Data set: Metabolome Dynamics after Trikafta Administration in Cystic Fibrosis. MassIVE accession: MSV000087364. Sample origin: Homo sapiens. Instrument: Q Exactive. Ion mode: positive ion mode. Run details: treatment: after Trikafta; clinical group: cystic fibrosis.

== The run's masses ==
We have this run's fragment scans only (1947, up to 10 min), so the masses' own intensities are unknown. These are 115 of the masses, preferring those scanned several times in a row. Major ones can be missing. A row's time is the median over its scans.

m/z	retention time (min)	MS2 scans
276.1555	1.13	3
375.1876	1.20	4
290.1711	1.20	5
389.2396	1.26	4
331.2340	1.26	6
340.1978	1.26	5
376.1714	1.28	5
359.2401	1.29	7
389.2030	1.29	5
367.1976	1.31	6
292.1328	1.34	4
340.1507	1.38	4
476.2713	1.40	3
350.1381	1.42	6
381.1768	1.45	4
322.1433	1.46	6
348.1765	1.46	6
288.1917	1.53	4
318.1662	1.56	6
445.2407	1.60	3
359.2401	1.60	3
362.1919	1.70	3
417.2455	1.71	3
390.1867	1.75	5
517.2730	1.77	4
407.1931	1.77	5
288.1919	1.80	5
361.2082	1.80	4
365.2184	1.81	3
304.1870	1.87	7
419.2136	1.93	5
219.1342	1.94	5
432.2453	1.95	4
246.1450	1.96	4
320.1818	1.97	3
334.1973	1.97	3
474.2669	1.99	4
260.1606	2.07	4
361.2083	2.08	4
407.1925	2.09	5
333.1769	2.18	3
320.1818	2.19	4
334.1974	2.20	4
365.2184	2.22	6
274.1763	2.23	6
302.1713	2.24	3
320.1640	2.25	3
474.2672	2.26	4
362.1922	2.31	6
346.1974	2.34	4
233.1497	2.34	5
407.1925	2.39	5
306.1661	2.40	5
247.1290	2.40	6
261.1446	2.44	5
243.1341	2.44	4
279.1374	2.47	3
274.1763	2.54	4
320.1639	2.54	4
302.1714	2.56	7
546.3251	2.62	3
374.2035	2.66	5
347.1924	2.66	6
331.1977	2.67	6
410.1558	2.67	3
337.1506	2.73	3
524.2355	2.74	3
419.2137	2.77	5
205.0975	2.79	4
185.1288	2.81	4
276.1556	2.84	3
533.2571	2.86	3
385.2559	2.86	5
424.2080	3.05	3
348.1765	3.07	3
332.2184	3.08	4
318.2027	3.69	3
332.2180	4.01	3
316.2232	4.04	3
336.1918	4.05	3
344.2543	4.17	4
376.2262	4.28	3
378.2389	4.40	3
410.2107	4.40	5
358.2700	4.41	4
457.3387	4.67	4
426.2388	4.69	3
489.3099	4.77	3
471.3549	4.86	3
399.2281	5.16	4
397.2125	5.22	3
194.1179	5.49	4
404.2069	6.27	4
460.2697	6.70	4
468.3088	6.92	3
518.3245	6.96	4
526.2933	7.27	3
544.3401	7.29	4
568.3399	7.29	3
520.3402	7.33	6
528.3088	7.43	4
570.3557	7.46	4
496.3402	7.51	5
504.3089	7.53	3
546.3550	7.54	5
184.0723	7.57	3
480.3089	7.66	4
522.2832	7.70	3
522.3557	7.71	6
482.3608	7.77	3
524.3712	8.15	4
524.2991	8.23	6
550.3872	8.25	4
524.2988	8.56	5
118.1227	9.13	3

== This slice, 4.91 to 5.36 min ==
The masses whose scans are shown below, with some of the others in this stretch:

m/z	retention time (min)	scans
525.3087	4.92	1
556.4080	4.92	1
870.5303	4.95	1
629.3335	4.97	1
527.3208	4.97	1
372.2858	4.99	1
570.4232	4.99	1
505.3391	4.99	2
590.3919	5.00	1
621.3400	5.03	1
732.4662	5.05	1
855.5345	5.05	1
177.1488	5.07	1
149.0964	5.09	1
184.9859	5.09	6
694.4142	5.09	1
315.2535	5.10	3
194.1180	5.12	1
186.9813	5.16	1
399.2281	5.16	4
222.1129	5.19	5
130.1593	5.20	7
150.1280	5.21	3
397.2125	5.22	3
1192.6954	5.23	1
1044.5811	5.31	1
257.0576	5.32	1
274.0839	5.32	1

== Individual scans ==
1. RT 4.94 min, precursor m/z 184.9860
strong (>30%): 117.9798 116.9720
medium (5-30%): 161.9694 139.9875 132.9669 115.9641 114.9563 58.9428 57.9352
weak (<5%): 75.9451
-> Reads as inorganic or metal-containing ion.

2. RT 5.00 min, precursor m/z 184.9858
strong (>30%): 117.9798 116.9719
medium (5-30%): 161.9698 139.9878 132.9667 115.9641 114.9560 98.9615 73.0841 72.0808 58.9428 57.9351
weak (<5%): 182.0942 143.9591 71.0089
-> Reads as inorganic or metal-containing ion.

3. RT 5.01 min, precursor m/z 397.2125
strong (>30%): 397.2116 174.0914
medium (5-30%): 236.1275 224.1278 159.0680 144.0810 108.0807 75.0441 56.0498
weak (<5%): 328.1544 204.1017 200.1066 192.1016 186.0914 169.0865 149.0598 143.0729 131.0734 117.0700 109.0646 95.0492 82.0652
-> Peaks explained: 224.1278 C12H18NO3+, 174.0914 C11H12NO+. Tentatively Paynantheine, C=CC1CN2CCc3c([nH]c4cccc(OC)c34)C2CC1C(=COC)C(=O)OC (C23H28N2O4, [M+H]+). Class: Corynanthean-type alkaloids.
Candidates for C23H28N2O4 [M+H]+, with the chance of each: Paynantheine, C=CC1CN2CCc3c([nH]c4cccc(OC)c34)C2CC1C(=COC)C(=O)OC, p=52% | something else, p=48%

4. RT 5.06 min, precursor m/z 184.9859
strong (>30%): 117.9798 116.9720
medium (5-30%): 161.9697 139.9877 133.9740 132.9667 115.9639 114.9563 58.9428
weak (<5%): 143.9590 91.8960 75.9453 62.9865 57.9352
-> Reads as inorganic or metal-containing ion.

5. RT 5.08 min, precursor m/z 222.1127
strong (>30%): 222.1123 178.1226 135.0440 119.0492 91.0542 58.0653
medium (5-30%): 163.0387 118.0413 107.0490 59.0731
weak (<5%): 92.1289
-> Peaks explained: 119.0492 C8H7O+, 91.0542 C7H7+, 58.0653 C3H8N+. The ion is C12H16NO3+.

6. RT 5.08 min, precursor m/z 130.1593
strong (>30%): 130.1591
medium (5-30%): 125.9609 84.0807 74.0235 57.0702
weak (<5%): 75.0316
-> Best ion formula, uncertain: C8H20N+.

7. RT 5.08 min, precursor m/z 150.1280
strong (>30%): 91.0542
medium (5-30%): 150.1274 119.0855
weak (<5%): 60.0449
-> Fragment formulas: 119.0855 C9H11+, 91.0542 C7H7+. The ion is C10H16N+. Class: Benzene and substituted derivatives.

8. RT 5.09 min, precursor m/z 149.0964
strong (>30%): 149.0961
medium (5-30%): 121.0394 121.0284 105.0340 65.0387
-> Assigned ions: 105.0340 C7H5O+, 65.0387 C5H5+. The ion is C10H13O+.

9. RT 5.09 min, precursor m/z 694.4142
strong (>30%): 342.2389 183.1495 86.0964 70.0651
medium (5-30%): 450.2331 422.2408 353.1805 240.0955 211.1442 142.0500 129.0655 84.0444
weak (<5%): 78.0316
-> Fragment formulas: 342.2389 C17H32N3O4+, 86.0964 C5H12N+, 70.0651 C4H8N+. Best ion formula, uncertain: C33H56N7O9+.

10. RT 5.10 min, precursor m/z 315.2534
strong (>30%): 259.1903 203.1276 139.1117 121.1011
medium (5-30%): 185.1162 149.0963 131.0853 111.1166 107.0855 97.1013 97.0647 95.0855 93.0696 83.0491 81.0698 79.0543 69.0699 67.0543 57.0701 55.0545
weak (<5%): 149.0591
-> Fragment formulas: 259.1903 C14H27O4+, 203.1276 C10H19O4+, 139.1117 C9H15O+, 121.1011 C9H13+, 81.0698 C6H9+, 69.0699 C5H9+. [M+H]+ of Dibutyl sebacate (C18H34O4); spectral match. CCCCOC(=O)CCCCCCCCC(=O)OCCCC. (Lipids and lipid-like molecules / Fatty Acyls)

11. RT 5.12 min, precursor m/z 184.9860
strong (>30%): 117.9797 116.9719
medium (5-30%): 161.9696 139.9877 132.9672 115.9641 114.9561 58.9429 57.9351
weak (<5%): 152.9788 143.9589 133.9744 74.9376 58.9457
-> Reads as inorganic or metal-containing ion.

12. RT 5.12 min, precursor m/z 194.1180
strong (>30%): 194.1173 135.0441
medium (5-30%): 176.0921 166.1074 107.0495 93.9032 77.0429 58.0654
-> Assigned ions: 135.0441 C8H7O2+, 107.0495 C7H7O+, 58.0654 C3H8N+. Tentatively (4-carboxyphenyl)methyl-trimethylazanium, C[N+](C)(C)Cc1ccc(C(=O)O)cc1 (C11H16NO2, [M]+).
Candidates for C11H16NO2 [M]+, with the chance of each: (4-carboxyphenyl)methyl-trimethylazanium, C[N+](C)(C)Cc1ccc(C(=O)O)cc1, p=56% | (3-carboxyphenyl)methyl-trimethylazanium, C[N+](C)(C)Cc1cccc(C(=O)O)c1, p=6% | something else, p=38%

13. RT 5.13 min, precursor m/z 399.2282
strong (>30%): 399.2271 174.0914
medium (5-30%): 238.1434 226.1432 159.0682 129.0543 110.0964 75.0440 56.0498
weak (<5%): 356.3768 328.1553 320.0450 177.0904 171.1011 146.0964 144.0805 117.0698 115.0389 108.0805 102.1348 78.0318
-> Assigned ions: 238.1434 C13H20NO3+, 226.1432 C12H20NO3+, 174.0914 C11H12NO+, 110.0964 C7H12N+. Tentative: Mitragynine (C23H30N2O4, [M+H]+), CCC1CN2CCc3c([nH]c4cccc(OC)c34)C2CC1C(=COC)C(=O)OC, or a close isomer. Compound class: Alkaloids and derivatives / Corynanthean-type alkaloids.

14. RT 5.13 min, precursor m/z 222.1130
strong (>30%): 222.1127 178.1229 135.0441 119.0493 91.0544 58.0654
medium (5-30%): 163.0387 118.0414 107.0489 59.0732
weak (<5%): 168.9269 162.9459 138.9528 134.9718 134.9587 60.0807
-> Assigned product ions: 119.0493 C8H7O+, 91.0544 C7H7+, 58.0654 C3H8N+. The ion is C12H16NO3+.

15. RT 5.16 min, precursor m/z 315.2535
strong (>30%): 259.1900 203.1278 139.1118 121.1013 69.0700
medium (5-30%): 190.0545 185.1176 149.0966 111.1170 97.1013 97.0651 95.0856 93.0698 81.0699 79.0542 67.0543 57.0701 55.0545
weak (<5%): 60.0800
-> The precursor loses C4H8 (butene) to 259.1900. Neutral formula C18H34O4 ([M+H]+); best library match Dibutyl sebacate, SMILES C(CCCCC(=O)OCCCC)CCCC(=O)OCCCC. Compound class: Fatty Acyls.

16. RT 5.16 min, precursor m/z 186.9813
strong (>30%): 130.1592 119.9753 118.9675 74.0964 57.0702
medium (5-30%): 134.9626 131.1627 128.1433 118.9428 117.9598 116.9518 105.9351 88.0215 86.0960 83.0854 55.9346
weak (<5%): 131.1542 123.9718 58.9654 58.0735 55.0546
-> Reads as inorganic or metal-containing ion. This scan alone may not settle the call.

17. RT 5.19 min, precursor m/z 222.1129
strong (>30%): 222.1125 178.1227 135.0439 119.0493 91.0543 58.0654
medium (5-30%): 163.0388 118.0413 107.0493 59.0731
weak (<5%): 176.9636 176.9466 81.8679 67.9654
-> The ion is C12H16NO3+.

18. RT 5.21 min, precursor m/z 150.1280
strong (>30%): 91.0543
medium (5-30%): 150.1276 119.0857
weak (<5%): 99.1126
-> Assigned ions: 119.0857 C9H11+, 91.0543 C7H7+. The ion is C10H16N+.

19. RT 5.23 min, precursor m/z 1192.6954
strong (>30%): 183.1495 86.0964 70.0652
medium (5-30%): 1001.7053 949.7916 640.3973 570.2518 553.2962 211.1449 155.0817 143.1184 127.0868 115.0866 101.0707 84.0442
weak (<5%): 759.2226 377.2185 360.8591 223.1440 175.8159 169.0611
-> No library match. Formula: undetermined. Low-mass fragments fit 155.0817 C7H11N2O2+, 127.0868 C6H11N2O+, 86.0964 C5H12N+, 84.0442 C4H6NO+, 70.0652 C4H8N+. Possible markers: 86.0964 (leucine or isoleucine immonium), 70.0652 (proline immonium).

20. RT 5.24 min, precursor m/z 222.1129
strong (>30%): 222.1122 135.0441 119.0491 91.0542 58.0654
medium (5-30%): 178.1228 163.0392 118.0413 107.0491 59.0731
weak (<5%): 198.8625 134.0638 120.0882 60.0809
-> Fragment formulas: 178.1228 C11H16NO+, 163.0392 C9H7O3+, 135.0441 C8H7O2+, 119.0491 C8H7O+, 91.0542 C7H7+, 58.0654 C3H8N+. The ion is C12H16NO3+.

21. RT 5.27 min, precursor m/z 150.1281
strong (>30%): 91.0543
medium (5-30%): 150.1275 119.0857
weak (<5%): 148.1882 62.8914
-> Assigned ions: 119.0857 C9H11+, 91.0543 C7H7+. The ion is C10H16N+. Class: Benzene and substituted derivatives.

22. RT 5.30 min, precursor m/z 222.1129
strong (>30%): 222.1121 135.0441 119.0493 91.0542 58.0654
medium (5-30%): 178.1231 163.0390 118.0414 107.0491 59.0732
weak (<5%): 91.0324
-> Assigned ions: 178.1231 C11H16NO+, 163.0390 C9H7O3+, 135.0441 C8H7O2+, 119.0493 C8H7O+, 91.0542 C7H7+, 58.0654 C3H8N+. The ion is C12H16NO3+.

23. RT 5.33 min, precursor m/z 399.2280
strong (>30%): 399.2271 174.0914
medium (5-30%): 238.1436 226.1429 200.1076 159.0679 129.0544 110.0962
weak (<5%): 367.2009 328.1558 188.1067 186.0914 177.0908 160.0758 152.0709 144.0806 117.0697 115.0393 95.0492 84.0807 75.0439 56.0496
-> Fragment formulas: 238.1436 C13H20NO3+, 174.0914 C11H12NO+. [M+H]+ of C23H30N2O4. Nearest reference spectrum Mitragynine, CCC1CN2CCc3c([nH]c4cccc(OC)c34)C2CC1C(=COC)C(=O)OC; the fit is partial, so an isomer is as likely. (Corynanthean-type alkaloids)

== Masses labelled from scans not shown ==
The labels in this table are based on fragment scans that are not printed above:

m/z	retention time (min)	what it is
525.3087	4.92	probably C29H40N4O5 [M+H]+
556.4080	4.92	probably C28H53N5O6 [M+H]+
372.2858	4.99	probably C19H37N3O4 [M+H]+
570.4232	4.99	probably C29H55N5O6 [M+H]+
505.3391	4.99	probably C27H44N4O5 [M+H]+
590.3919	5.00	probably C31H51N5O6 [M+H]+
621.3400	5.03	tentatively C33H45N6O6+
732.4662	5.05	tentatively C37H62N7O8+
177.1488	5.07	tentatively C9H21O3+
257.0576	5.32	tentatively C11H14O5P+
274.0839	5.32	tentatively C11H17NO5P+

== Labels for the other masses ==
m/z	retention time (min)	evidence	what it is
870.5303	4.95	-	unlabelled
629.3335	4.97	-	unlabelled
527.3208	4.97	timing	probably [M+Na]+ of the molecule that gives 505.3391 (C27H44N4O5)
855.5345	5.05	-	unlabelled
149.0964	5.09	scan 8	probably C10H13O+
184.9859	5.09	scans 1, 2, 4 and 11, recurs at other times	probably an inorganic or metal-containing ion (perhaps background, or a peak's tail)
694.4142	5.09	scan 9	tentatively C33H56N7O9+
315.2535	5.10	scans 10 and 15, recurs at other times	putatively Dibutyl sebacate, C18H34O4 [M+H]+, usually a lab contaminant (perhaps background, or a peak's tail)
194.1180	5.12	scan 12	tentatively (4-carboxyphenyl)methyl-trimethylazanium, C11H16NO2 [M]+, usually a lab contaminant
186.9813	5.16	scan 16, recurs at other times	probably an inorganic or metal-containing ion (perhaps background, or a peak's tail)
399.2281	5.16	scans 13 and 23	tentatively Mitragynine or an isomer, C23H30N2O4 [M+H]+
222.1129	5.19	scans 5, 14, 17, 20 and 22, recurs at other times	C12H16NO3+ (perhaps background, or a peak's tail)
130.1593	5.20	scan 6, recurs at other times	tentatively C8H20N+ (perhaps background, or a peak's tail)
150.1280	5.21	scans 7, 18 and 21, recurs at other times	C10H16N+ (perhaps background, or a peak's tail)
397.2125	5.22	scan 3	tentatively Paynantheine, C23H28N2O4 [M+H]+
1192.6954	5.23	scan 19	unlabelled
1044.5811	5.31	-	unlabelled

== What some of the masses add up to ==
- At 4.99 min, 2 masses probably come from one molecule, C27H44N4O5: 505.3391 [M+H]+ and 527.3208 [M+Na]+.